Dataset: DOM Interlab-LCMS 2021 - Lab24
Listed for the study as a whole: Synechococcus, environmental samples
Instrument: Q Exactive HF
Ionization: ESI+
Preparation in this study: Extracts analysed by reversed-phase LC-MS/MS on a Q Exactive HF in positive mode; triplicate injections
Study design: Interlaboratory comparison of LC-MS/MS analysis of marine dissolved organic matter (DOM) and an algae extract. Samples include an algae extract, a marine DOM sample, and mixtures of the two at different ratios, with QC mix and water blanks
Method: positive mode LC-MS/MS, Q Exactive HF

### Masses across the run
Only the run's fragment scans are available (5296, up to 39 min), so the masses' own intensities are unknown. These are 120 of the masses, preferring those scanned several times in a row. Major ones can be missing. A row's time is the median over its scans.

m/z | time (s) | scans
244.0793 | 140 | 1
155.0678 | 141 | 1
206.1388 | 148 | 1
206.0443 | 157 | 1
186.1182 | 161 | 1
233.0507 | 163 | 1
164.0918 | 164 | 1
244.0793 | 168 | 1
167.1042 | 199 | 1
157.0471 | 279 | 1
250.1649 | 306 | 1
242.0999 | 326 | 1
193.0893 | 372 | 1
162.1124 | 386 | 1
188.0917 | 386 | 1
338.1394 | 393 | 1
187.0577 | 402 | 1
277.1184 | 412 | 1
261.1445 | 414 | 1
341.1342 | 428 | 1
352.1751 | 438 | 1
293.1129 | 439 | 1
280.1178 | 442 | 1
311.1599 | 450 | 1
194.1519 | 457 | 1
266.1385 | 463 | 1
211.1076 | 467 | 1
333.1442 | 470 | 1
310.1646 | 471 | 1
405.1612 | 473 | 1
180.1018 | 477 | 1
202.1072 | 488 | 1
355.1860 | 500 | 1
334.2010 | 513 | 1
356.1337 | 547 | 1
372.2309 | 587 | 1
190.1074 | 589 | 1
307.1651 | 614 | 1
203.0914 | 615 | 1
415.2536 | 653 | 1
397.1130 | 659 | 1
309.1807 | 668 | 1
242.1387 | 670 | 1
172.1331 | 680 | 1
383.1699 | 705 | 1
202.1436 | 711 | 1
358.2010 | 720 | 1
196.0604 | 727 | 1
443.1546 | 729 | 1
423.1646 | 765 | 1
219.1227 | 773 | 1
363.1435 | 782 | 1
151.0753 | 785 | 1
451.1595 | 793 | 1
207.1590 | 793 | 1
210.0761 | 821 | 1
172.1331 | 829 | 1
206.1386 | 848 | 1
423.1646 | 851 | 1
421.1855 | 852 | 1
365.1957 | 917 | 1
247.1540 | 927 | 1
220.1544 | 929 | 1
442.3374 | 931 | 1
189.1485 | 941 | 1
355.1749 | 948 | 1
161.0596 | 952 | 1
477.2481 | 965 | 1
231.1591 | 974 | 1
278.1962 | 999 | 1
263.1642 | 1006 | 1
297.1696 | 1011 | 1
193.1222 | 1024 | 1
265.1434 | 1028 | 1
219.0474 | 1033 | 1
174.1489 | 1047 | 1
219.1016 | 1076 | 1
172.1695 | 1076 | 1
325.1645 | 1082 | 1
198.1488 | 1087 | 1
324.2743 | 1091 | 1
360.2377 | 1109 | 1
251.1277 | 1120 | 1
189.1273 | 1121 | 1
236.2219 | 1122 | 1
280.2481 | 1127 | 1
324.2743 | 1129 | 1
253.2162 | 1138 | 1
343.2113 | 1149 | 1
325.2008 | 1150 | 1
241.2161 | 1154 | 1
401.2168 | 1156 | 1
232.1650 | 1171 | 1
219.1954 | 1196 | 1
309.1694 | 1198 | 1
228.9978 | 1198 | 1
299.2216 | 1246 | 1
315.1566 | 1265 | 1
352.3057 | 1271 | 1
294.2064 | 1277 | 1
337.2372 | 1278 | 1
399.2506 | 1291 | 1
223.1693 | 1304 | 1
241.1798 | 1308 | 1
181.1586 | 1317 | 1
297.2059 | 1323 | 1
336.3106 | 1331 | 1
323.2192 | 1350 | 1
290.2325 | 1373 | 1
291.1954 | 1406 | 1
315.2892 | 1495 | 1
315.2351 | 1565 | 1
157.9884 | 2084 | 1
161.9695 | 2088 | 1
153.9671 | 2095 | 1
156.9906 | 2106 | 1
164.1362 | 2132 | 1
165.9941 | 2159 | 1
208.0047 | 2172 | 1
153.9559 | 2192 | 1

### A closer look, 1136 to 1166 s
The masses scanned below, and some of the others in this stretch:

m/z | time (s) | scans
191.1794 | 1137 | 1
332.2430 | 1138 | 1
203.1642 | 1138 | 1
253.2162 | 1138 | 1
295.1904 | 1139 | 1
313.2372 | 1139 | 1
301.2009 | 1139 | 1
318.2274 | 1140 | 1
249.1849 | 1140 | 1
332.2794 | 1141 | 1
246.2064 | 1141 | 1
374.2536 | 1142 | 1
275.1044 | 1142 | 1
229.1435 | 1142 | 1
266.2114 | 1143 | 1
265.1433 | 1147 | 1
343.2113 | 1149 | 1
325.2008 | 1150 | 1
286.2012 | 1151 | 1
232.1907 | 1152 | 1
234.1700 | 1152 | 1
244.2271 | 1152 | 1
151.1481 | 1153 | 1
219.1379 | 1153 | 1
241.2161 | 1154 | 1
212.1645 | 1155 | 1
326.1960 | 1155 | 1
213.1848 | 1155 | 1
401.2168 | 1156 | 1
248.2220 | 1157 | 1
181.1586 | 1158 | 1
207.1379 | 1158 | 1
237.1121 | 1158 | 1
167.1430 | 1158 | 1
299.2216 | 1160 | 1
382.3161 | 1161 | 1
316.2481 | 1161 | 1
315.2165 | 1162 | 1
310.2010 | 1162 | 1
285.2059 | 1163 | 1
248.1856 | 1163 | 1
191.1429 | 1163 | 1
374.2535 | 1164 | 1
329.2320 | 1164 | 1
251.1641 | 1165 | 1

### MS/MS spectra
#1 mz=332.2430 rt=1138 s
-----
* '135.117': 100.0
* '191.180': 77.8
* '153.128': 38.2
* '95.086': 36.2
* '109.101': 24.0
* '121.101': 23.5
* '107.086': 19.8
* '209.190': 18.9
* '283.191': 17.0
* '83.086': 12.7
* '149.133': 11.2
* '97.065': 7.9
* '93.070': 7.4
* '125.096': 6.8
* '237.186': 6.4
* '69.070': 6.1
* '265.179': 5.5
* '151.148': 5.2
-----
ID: The ion is C17H34NO5+.
Peaks: 283.191 C16H27O4+; 265.179 C16H25O3+; 237.186 C15H25O2+; 209.190 C14H25O+; 191.180 C14H23+; 153.128 C10H17O+; 151.148 C11H19+; 149.133 C11H17+; 135.117 C10H15+; 125.096 C8H13O+; 121.101 C9H13+; 109.101 C8H13+; 107.086 C8H11+; 97.065 C6H9O+; 95.086 C7H11+; 93.070 C7H9+; 83.086 C6H11+; 69.070 C5H9+

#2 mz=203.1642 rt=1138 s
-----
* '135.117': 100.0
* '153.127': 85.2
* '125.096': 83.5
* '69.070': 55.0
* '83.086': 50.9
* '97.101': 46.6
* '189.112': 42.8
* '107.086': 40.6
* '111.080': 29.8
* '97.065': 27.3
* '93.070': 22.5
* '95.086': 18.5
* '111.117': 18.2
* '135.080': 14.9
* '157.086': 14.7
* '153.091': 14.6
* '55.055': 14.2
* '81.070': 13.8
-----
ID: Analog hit: 10-Hydroxydecanoic acid | O=C(O)CCCCCCCCCO | [M+H]+ | delta +14.0157 | +CH2. (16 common, 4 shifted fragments) Formula C11H22O3, [M+H]+. Treat the relationship as a lead only.
Peaks: 153.127 C10H17O+; 135.117 C10H15+; 125.096 C8H13O+; 111.117 C8H15+ (loss of C3H8O3); 111.080 C7H11O+; 107.086 C8H11+; 97.101 C7H13+; 97.065 C6H9O+; 95.086 C7H11+; 93.070 C7H9+; 83.086 C6H11+; 81.070 C6H9+; 69.070 C5H9+; 55.055 C4H7+

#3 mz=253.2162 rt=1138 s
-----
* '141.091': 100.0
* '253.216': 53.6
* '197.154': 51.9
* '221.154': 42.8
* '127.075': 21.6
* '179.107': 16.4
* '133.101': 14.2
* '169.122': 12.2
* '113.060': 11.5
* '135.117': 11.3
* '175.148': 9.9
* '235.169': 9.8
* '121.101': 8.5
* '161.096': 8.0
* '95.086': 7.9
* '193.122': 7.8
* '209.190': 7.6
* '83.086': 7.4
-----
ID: The ion is C16H29O2+.
Peaks: 253.216 C16H29O2+ precursor; 209.190 C14H25O+ (loss of C2H4O); 197.154 C12H21O2+ (loss of C4H8); 175.148 C13H19+; 169.122 C10H17O2+ (loss of C6H12); 141.091 C8H13O2+; 135.117 C10H15+; 133.101 C10H13+; 127.075 C7H11O2+; 121.101 C9H13+; 113.060 C6H9O2+; 95.086 C7H11+; 83.086 C6H11+

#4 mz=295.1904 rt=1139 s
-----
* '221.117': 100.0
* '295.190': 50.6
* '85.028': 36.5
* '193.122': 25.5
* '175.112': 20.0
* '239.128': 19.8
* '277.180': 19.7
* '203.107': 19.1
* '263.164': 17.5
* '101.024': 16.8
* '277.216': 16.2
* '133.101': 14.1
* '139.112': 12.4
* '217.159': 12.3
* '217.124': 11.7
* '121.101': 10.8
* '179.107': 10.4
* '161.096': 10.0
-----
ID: Ion C17H27O4+, likely [M+H]+ of C17H26O4; structure open.
Peaks: 295.190 C17H27O4+ precursor; 277.180 C17H25O3+ (loss of H2O); 263.164 C16H23O3+ (loss of CH4O); 239.128 C13H19O4+ (loss of C4H8); 221.117 C13H17O3+ (loss of C4H10O); 217.159 C15H21O+ (loss of C2H6O3); 193.122 C12H17O2+; 179.107 C11H15O2+; 175.112 C12H15O+; 161.096 C11H13O+; 139.112 C9H15O+; 133.101 C10H13+; 121.101 C9H13+; 101.024 C4H5O3+; 85.028 C4H5O2+

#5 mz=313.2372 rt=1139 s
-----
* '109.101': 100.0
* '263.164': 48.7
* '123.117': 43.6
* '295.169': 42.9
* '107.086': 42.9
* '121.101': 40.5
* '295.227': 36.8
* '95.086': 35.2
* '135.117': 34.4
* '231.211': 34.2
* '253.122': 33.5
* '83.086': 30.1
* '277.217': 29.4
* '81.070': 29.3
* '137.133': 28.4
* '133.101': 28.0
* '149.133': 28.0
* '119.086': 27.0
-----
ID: The ion is C18H33O4+.
Peaks: 295.227 C18H31O3+ (loss of H2O); 277.217 C18H29O2+ (loss of 2 H2O); 231.211 C17H27+; 149.133 C11H17+; 137.133 C10H17+; 135.117 C10H15+; 133.101 C10H13+; 123.117 C9H15+; 121.101 C9H13+; 119.086 C9H11+; 109.101 C8H13+; 107.086 C8H11+; 95.086 C7H11+; 83.086 C6H11+; 81.070 C6H9+

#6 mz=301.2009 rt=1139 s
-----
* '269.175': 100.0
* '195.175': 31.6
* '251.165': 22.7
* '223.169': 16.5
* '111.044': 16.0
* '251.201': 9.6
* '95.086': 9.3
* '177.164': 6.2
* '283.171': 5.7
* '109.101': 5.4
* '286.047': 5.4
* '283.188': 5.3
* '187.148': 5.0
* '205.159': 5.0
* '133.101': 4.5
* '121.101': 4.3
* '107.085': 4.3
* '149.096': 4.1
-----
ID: The ion is C16H29O5+.
Peaks: 269.175 C15H25O4+ (loss of CH4O); 251.165 C15H23O3+; 223.169 C14H23O2+ (loss of C2H6O3); 205.159 C14H21O+; 195.175 C13H23O+; 187.148 C14H19+; 177.164 C13H21+; 149.096 C10H13O+; 133.101 C10H13+; 121.101 C9H13+; 111.044 C6H7O2+; 109.101 C8H13+; 107.085 C8H11+; 95.086 C7H11+

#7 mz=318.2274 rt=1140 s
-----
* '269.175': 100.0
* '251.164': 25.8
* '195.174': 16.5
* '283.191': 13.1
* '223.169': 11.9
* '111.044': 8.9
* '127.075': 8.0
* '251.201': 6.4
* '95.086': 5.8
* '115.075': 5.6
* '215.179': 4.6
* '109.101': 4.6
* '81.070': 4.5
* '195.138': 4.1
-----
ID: Ion C16H32NO5+, likely [M+NH4]+ of C16H28O5; structure open.
Peaks: 283.191 C16H27O4+ (loss of H2O + NH3); 269.175 C15H25O4+; 251.164 C15H23O3+; 223.169 C14H23O2+; 195.174 C13H23O+; 127.075 C7H11O2+; 115.075 C6H11O2+; 111.044 C6H7O2+; 109.101 C8H13+; 95.086 C7H11+; 81.070 C6H9+

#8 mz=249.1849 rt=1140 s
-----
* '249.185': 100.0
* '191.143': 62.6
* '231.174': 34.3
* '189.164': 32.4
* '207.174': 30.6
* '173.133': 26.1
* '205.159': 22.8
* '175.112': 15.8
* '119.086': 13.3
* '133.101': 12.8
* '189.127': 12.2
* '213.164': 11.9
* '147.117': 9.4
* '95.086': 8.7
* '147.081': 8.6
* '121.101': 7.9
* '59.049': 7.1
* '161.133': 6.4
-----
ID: The ion is C16H25O2+.
Peaks: 249.185 C16H25O2+ precursor; 231.174 C16H23O+ (loss of H2O); 213.164 C16H21+ (loss of 2 H2O); 207.174 C14H23O+ (loss of C2H2O); 205.159 C14H21O+ (loss of C2H4O); 191.143 C13H19O+ (loss of C3H6O); 189.164 C14H21+ (loss of C2H4O2); 189.127 C13H17O+ (loss of C3H8O); 175.112 C12H15O+ (loss of C4H10O); 173.133 C13H17+ (loss of C3H8O2); 161.133 C12H17+ (loss of C4H8O2); 147.117 C11H15+; 147.081 C10H11O+; 133.101 C10H13+; 121.101 C9H13+; 119.086 C9H11+; 95.086 C7H11+; 59.049 C3H7O+

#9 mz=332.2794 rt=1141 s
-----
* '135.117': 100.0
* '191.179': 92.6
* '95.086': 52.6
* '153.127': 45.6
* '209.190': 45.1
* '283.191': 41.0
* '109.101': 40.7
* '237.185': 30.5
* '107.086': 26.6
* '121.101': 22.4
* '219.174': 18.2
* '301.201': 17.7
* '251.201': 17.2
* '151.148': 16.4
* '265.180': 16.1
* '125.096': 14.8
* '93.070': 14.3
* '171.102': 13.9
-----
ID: Ion C18H38NO4+, likely [M+NH4]+ of C18H34O4; structure open.
Peaks: 251.201 C16H27O2+; 237.185 C15H25O2+; 219.174 C15H23O+; 171.102 C9H15O3+; 153.127 C10H17O+; 151.148 C11H19+; 135.117 C10H15+; 125.096 C8H13O+; 121.101 C9H13+; 109.101 C8H13+; 107.086 C8H11+; 95.086 C7H11+; 93.070 C7H9+

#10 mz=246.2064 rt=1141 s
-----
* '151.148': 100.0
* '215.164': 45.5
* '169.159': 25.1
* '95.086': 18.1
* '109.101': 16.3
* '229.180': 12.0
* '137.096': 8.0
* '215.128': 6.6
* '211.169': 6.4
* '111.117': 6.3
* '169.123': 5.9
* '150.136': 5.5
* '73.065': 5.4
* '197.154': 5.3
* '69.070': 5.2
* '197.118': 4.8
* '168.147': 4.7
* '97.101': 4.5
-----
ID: The ion is C13H28NO3+.
Peaks: 229.180 C13H25O3+ (loss of NH3); 215.164 C12H23O3+ (loss of CH5N); 211.169 C13H23O2+ (loss of H2O + NH3); 197.154 C12H21O2+; 169.159 C11H21O+ (loss of C2H7NO2); 169.123 C10H17O2+; 151.148 C11H19+; 111.117 C8H15+; 109.101 C8H13+; 97.101 C7H13+; 95.086 C7H11+; 73.065 C4H9O+; 69.070 C5H9+

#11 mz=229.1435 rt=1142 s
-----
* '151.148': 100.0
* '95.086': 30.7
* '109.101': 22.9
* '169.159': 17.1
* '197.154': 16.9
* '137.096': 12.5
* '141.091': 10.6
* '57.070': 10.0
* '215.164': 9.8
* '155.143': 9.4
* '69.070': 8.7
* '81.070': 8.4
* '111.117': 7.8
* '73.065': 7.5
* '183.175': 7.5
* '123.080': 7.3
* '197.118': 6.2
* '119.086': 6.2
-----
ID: Ion C12H21O4+, likely [M+H]+ of C12H20O4; structure open.
Peaks: 197.118 C11H17O3+ (loss of CH4O); 155.143 C10H19O+ (loss of C2H2O3); 151.148 C11H19+ (loss of CH2O4); 141.091 C8H13O2+ (loss of C4H8O2); 137.096 C9H13O+ (loss of C3H8O3); 123.080 C8H11O+; 119.086 C9H11+; 111.117 C8H15+; 109.101 C8H13+; 95.086 C7H11+; 81.070 C6H9+; 73.065 C4H9O+; 69.070 C5H9+; 57.070 C4H9+

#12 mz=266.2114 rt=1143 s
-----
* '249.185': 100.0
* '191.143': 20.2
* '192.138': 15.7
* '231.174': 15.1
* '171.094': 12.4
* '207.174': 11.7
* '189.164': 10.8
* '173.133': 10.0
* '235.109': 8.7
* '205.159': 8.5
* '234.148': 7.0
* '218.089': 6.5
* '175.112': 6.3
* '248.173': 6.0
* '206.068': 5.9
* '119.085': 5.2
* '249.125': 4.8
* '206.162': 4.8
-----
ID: Ion C16H28NO2+, likely [M+NH4]+ of C16H24O2; structure open.
Peaks: 249.185 C16H25O2+ (loss of NH3); 231.174 C16H23O+ (loss of H2O + NH3); 207.174 C14H23O+ (loss of C2H5NO); 205.159 C14H21O+ (loss of C2H7NO); 192.138 C12H18NO+ (loss of C4H10O); 191.143 C13H19O+ (loss of C3H9NO); 189.164 C14H21+ (loss of C2H7NO2); 173.133 C13H17+; 119.085 C9H11+

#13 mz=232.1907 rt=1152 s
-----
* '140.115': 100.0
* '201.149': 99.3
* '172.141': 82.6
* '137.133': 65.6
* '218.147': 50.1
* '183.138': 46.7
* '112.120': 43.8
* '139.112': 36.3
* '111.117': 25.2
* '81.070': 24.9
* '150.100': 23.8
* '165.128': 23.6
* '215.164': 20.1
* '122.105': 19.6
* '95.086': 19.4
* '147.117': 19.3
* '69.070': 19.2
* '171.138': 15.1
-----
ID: Ion C12H26NO3+, likely [M+NH4]+ of C12H22O3; structure open.
Peaks: 215.164 C12H23O3+ (loss of NH3); 201.149 C11H21O3+ (loss of CH5N); 183.138 C11H19O2+; 171.138 C10H19O2+ (loss of C2H7NO); 165.128 C11H17O+; 147.117 C11H15+; 139.112 C9H15O+; 137.133 C10H17+; 111.117 C8H15+; 95.086 C7H11+; 81.070 C6H9+; 69.070 C5H9+

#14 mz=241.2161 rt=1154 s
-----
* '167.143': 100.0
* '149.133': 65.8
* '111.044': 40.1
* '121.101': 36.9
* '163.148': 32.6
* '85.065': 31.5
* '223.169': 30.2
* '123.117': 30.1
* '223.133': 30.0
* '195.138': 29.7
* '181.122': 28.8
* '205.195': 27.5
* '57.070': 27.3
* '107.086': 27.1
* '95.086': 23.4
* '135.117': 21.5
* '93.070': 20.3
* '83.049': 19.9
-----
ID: Ion C15H29O2+, likely [M+H]+ of C15H28O2; structure open.
Peaks: 205.195 C15H25+ (loss of 2 H2O); 167.143 C11H19O+ (loss of C4H10O); 163.148 C12H19+; 123.117 C9H15+; 121.101 C9H13+; 107.086 C8H11+; 95.086 C7H11+; 93.070 C7H9+; 85.065 C5H9O+; 83.049 C5H7O+; 57.070 C4H9+

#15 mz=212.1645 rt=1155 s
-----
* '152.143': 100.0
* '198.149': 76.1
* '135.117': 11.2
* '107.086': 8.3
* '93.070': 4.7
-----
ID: The ion is C12H22NO2+.
Peaks: 198.149 C11H20NO2+ (loss of CH2); 152.143 C10H18N+ (loss of C2H4O2); 135.117 C10H15+ (loss of C2H7NO2); 107.086 C8H11+; 93.070 C7H9+

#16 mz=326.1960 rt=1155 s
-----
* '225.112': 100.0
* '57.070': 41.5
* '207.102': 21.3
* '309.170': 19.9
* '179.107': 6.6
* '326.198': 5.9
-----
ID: Ion C17H28NO5+, likely [M+NH4]+ of C17H24O5; structure open.
Peaks: 326.198 C17H28NO5+ precursor; 309.170 C17H25O5+ (loss of NH3); 225.112 C12H17O4+; 207.102 C12H15O3+; 179.107 C11H15O2+; 57.070 C4H9+

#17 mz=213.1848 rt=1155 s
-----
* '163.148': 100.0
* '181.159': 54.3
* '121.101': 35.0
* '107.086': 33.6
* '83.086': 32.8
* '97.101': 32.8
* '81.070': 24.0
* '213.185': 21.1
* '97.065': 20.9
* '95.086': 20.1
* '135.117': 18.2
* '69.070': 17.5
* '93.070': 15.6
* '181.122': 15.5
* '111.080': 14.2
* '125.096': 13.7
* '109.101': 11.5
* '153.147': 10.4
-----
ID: The ion is C13H25O2+.
Peaks: 213.185 C13H25O2+ precursor; 181.159 C12H21O+ (loss of CH4O); 163.148 C12H19+; 135.117 C10H15+; 125.096 C8H13O+ (loss of C5H12O); 111.080 C7H11O+; 109.101 C8H13+; 107.086 C8H11+; 97.101 C7H13+; 97.065 C6H9O+; 95.086 C7H11+; 93.070 C7H9+; 83.086 C6H11+; 81.070 C6H9+; 69.070 C5H9+

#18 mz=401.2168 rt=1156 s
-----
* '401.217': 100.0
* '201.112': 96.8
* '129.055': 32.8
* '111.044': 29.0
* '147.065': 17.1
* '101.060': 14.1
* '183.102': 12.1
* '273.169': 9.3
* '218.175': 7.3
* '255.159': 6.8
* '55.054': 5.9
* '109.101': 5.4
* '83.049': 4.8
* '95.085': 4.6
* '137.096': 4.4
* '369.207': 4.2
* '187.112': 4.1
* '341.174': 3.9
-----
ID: The ion is C20H33O8+.
Peaks: 401.217 C20H33O8+ precursor; 273.169 C14H25O5+; 255.159 C14H23O4+; 201.112 C10H17O4+; 187.112 C13H15O+; 183.102 C10H15O3+; 147.065 C6H11O4+; 137.096 C9H13O+; 129.055 C6H9O3+; 111.044 C6H7O2+; 109.101 C8H13+; 101.060 C5H9O2+; 95.085 C7H11+; 83.049 C5H7O+; 55.054 C4H7+

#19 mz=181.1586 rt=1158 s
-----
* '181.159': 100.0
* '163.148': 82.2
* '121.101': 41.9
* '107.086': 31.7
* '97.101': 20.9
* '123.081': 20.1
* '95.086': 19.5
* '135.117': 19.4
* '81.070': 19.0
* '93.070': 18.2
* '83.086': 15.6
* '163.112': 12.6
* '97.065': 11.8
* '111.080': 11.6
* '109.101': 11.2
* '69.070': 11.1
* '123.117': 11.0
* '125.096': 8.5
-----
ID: The ion is C12H21O+.
Peaks: 181.159 C12H21O+ precursor; 163.148 C12H19+ (loss of H2O); 135.117 C10H15+ (loss of C2H6O); 125.096 C8H13O+ (loss of C4H8); 123.117 C9H15+ (loss of C3H6O); 123.081 C8H11O+ (loss of C4H10); 121.101 C9H13+ (loss of C3H8O); 111.080 C7H11O+ (loss of C5H10); 109.101 C8H13+ (loss of C4H8O); 107.086 C8H11+ (loss of C4H10O); 97.101 C7H13+ (loss of C5H8O); 97.065 C6H9O+ (loss of C6H12); 95.086 C7H11+ (loss of C5H10O); 93.070 C7H9+ (loss of C5H12O); 83.086 C6H11+ (loss of C6H10O); 81.070 C6H9+; 69.070 C5H9+

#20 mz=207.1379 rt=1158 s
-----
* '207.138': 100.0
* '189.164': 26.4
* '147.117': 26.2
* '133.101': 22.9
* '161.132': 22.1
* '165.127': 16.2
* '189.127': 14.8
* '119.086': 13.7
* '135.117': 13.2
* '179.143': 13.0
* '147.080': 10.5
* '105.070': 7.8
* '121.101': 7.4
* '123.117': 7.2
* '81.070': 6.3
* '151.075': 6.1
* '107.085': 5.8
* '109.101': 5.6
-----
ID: The ion is C13H19O2+.
Peaks: 207.138 C13H19O2+ precursor; 189.127 C13H17O+ (loss of H2O); 179.143 C12H19O+ (loss of CO); 165.127 C11H17O+ (loss of C2H2O); 161.132 C12H17+ (loss of CH2O2); 151.075 C9H11O2+ (loss of C4H8); 147.117 C11H15+ (loss of C2H4O2); 147.080 C10H11O+ (loss of C3H8O); 135.117 C10H15+ (loss of C3H4O2); 133.101 C10H13+ (loss of C3H6O2); 123.117 C9H15+ (loss of C4H4O2); 121.101 C9H13+ (loss of C4H6O2); 119.086 C9H11+ (loss of C4H8O2); 109.101 C8H13+ (loss of C5H6O2); 107.085 C8H11+; 105.070 C8H9+; 81.070 C6H9+

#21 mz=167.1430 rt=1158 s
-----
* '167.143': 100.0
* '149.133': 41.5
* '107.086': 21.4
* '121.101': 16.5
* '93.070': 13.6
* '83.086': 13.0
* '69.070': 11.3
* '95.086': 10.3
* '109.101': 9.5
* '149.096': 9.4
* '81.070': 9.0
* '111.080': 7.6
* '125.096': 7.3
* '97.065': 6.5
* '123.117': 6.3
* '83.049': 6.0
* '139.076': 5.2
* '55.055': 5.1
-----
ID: The ion is C11H19O+.
Peaks: 167.143 C11H19O+ precursor; 149.133 C11H17+ (loss of H2O); 125.096 C8H13O+ (loss of C3H6); 123.117 C9H15+ (loss of C2H4O); 121.101 C9H13+ (loss of C2H6O); 111.080 C7H11O+ (loss of C4H8); 109.101 C8H13+ (loss of C3H6O); 107.086 C8H11+ (loss of C3H8O); 97.065 C6H9O+ (loss of C5H10); 95.086 C7H11+ (loss of C4H8O); 93.070 C7H9+ (loss of C4H10O); 83.086 C6H11+ (loss of C5H8O); 83.049 C5H7O+ (loss of C6H12); 81.070 C6H9+ (loss of C5H10O); 69.070 C5H9+ (loss of C6H10O); 55.055 C4H7+

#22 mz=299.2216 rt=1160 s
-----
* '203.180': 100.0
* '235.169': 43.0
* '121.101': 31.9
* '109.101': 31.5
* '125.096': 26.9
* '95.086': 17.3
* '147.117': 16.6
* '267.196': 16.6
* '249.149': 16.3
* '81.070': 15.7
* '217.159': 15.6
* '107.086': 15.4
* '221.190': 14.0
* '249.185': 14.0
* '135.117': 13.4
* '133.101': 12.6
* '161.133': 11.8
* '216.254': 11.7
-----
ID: The ion is C17H31O4+.
Peaks: 267.196 C16H27O3+ (loss of CH4O); 249.185 C16H25O2+; 235.169 C15H23O2+; 221.190 C15H25O+ (loss of C2H6O3); 217.159 C15H21O+; 203.180 C15H23+; 161.133 C12H17+; 147.117 C11H15+; 135.117 C10H15+; 133.101 C10H13+; 125.096 C8H13O+; 121.101 C9H13+; 109.101 C8H13+; 107.086 C8H11+; 95.086 C7H11+; 81.070 C6H9+

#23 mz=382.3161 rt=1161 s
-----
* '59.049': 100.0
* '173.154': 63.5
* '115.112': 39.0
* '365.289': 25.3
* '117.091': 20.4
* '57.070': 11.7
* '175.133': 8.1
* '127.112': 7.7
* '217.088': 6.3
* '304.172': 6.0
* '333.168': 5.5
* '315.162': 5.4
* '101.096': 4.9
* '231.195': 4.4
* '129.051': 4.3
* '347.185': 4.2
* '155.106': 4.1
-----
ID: Ion C19H44NO6+, likely [M+NH4]+ of C19H40O6; structure open. Class: Organooxygen compounds.
Possible structures for C19H40O6 [M+NH4]+ (probability): 5,8,11,14-tetramethyl-4,7,10,13,16-pentaoxaicosan-2-ol, CCCCOCC(C)OCC(C)OCC(C)OCC(C)OCC(C)O 0.21; CCCCOC(C)COC(C)COC(C)COC(C)COC(C)CO 0.10; CC(C)COC(C)COC(C)COC(C)COC(C)COC(C)CO 0.06; not listed 0.63
Peaks: 365.289 C19H41O6+ (loss of NH3); 175.133 C9H19O3+; 173.154 C10H21O2+; 155.106 C9H15O2+; 127.112 C8H15O+; 117.091 C6H13O2+; 115.112 C7H15O+; 101.096 C6H13O+; 59.049 C3H7O+; 57.070 C4H9+

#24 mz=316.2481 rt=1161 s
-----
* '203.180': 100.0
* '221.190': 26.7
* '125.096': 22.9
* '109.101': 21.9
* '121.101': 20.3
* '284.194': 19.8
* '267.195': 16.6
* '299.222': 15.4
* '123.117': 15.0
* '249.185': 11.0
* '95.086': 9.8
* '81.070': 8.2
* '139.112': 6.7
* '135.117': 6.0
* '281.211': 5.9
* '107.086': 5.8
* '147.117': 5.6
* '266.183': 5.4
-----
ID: The ion is C17H34NO4+.
Peaks: 299.222 C17H31O4+ (loss of NH3); 281.211 C17H29O3+ (loss of H2O + NH3); 267.195 C16H27O3+; 249.185 C16H25O2+; 221.190 C15H25O+; 203.180 C15H23+; 147.117 C11H15+; 139.112 C9H15O+; 135.117 C10H15+; 125.096 C8H13O+; 123.117 C9H15+; 121.101 C9H13+; 109.101 C8H13+; 107.086 C8H11+; 95.086 C7H11+; 81.070 C6H9+

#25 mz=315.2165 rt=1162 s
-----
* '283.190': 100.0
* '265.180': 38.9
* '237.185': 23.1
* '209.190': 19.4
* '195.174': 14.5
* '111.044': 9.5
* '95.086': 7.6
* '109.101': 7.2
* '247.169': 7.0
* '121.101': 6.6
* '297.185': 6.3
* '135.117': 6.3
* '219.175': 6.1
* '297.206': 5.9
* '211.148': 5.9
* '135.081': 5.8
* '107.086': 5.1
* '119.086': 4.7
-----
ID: Ion C17H31O5+, likely [M+H]+ of C17H30O5; structure open.
Peaks: 297.206 C17H29O4+ (loss of H2O); 283.190 C16H27O4+ (loss of CH4O); 265.180 C16H25O3+; 247.169 C16H23O2+; 237.185 C15H25O2+ (loss of C2H6O3); 219.175 C15H23O+; 211.148 C16H19+; 209.190 C14H25O+; 195.174 C13H23O+; 135.117 C10H15+; 135.081 C9H11O+; 121.101 C9H13+; 119.086 C9H11+; 111.044 C6H7O2+; 109.101 C8H13+; 107.086 C8H11+; 95.086 C7H11+

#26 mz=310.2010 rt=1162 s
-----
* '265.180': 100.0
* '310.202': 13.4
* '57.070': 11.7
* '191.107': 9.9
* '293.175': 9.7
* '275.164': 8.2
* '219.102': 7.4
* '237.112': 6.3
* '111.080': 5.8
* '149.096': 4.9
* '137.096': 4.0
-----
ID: The ion is C17H28NO4+.
Peaks: 310.202 C17H28NO4+ precursor; 293.175 C17H25O4+ (loss of NH3); 275.164 C17H23O3+ (loss of H2O + NH3); 265.180 C16H25O3+ (loss of CH3NO); 237.112 C13H17O4+ (loss of C4H11N); 191.107 C12H15O2+; 149.096 C10H13O+; 137.096 C9H13O+; 111.080 C7H11O+; 57.070 C4H9+

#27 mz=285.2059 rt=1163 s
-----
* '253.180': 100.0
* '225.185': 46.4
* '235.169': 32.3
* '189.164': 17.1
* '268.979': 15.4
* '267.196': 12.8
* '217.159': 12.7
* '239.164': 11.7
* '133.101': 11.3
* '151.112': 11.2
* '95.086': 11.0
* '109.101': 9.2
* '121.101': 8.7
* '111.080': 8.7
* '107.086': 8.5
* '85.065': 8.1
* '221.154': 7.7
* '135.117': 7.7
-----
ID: Ion C16H29O4+, likely [M+H]+ of C16H28O4; structure open.
Peaks: 267.196 C16H27O3+ (loss of H2O); 253.180 C15H25O3+ (loss of CH4O); 239.164 C14H23O3+ (loss of C2H6O); 235.169 C15H23O2+; 225.185 C14H25O2+ (loss of C2H4O2); 221.154 C14H21O2+; 217.159 C15H21O+; 189.164 C14H21+; 151.112 C10H15O+; 135.117 C10H15+; 133.101 C10H13+; 121.101 C9H13+; 111.080 C7H11O+; 109.101 C8H13+; 107.086 C8H11+; 95.086 C7H11+; 85.065 C5H9O+

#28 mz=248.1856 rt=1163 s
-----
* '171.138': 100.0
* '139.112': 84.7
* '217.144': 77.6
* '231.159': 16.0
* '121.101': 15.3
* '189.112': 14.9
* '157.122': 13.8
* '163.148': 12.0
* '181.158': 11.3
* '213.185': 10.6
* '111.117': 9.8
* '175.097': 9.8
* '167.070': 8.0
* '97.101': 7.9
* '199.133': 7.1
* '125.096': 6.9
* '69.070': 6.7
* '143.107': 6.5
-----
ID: Ion C12H26NO4+, likely [M+NH4]+ of C12H22O4; structure open.
Peaks: 231.159 C12H23O4+ (loss of NH3); 217.144 C11H21O4+ (loss of CH5N); 199.133 C11H19O3+; 189.112 C9H17O4+ (loss of C3H9N); 175.097 C8H15O4+ (loss of C4H11N); 171.138 C10H19O2+ (loss of C2H7NO2); 157.122 C9H17O2+ (loss of C3H9NO2); 143.107 C8H15O2+; 139.112 C9H15O+; 125.096 C8H13O+; 121.101 C9H13+; 111.117 C8H15+; 97.101 C7H13+; 69.070 C5H9+

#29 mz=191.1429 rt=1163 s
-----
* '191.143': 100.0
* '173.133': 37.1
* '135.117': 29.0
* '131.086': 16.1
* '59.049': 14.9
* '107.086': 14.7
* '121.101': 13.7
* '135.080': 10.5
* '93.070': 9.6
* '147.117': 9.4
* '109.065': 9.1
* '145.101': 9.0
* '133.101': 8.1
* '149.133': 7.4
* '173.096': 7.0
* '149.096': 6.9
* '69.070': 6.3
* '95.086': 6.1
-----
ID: The ion is C13H19O+.
Peaks: 191.143 C13H19O+ precursor; 173.133 C13H17+ (loss of H2O); 149.133 C11H17+ (loss of C2H2O); 149.096 C10H13O+ (loss of C3H6); 147.117 C11H15+ (loss of C2H4O); 145.101 C11H13+ (loss of C2H6O); 135.117 C10H15+ (loss of C3H4O); 135.080 C9H11O+ (loss of C4H8); 133.101 C10H13+ (loss of C3H6O); 131.086 C10H11+ (loss of C3H8O); 121.101 C9H13+ (loss of C4H6O); 109.065 C7H9O+ (loss of C6H10); 107.086 C8H11+ (loss of C5H8O); 95.086 C7H11+ (loss of C6H8O); 93.070 C7H9+ (loss of C6H10O); 69.070 C5H9+; 59.049 C3H7O+

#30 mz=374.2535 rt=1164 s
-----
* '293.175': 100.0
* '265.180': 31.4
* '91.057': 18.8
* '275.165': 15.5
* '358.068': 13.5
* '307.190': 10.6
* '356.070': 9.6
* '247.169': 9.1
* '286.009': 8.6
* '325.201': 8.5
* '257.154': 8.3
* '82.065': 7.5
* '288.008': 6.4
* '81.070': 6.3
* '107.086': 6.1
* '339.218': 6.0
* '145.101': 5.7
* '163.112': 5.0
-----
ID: Ion C19H36NO6+, likely [M+NH4]+ of C19H32O6; structure open.
Peaks: 325.201 C18H29O5+; 307.190 C18H27O4+; 293.175 C17H25O4+; 275.165 C17H23O3+; 265.180 C16H25O3+; 257.154 C17H21O2+; 247.169 C16H23O2+; 163.112 C11H15O+; 145.101 C11H13+; 107.086 C8H11+; 81.070 C6H9+

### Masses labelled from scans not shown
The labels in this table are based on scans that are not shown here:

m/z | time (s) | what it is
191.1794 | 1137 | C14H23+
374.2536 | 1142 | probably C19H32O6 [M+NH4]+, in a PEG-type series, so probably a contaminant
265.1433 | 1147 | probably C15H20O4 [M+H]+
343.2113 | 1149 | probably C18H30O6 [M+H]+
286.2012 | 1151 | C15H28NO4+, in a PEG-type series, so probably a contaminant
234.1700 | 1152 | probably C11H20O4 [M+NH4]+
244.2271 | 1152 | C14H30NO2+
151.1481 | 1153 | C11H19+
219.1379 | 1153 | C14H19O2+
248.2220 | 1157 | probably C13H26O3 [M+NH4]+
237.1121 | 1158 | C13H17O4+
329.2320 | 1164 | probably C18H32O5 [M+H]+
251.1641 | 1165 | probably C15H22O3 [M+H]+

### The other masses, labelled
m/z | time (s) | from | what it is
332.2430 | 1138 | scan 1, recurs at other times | C17H34NO5+ (perhaps background, or a peak's tail)
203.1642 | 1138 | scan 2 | probably C11H22O3 [M+H]+
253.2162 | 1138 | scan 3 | C16H29O2+
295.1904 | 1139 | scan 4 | probably C17H26O4 [M+H]+
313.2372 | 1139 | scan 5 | C18H33O4+
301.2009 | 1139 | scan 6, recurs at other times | C16H29O5+ (perhaps background, or a peak's tail)
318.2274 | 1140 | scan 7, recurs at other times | probably C16H28O5 [M+NH4]+ (perhaps background, or a peak's tail)
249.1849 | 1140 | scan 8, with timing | probably [M+H]+ of the molecule that gives 266.2114 (C16H24O2)
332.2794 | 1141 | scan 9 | probably C18H34O4 [M+NH4]+
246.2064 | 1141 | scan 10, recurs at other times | C13H28NO3+ (perhaps background, or a peak's tail)
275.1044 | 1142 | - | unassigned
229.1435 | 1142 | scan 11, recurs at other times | probably C12H20O4 [M+H]+ (perhaps background, or a peak's tail)
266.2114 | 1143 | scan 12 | probably C16H24O2 [M+NH4]+
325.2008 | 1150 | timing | probably [M+H-H2O]+ of the molecule that gives 343.2113 (C18H30O6)
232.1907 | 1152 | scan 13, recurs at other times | probably C12H22O3 [M+NH4]+ (perhaps background, or a peak's tail)
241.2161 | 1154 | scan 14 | probably C15H28O2 [M+H]+
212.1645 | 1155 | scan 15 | C12H22NO2+
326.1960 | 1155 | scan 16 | probably C17H24O5 [M+NH4]+
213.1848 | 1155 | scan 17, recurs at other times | C13H25O2+ (perhaps background, or a peak's tail)
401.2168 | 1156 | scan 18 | C20H33O8+
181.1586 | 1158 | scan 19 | C12H21O+
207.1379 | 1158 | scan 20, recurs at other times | C13H19O2+ (perhaps background, or a peak's tail)
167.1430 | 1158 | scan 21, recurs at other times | C11H19O+ (perhaps background, or a peak's tail)
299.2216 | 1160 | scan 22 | C17H31O4+
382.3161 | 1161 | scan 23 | probably C19H40O6 [M+NH4]+
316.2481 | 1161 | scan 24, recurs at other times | C17H34NO4+ (perhaps background, or a peak's tail)
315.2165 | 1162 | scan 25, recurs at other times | probably C17H30O5 [M+H]+ (perhaps background, or a peak's tail)
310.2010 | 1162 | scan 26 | C17H28NO4+
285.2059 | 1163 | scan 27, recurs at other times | probably C16H28O4 [M+H]+ (perhaps background, or a peak's tail)
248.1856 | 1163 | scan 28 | probably C12H22O4 [M+NH4]+
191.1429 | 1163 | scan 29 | C13H19O+
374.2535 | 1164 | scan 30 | probably C19H32O6 [M+NH4]+, in a PEG-type series, so probably a contaminant

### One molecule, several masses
- At 1143 s, 2 masses probably come from one molecule, C16H24O2: 266.2114 [M+NH4]+ and 249.1849 [M+H]+.
- At 1149 s, 2 masses probably come from one molecule, C18H30O6: 343.2113 [M+H]+ and 325.2008 [M+H-H2O]+.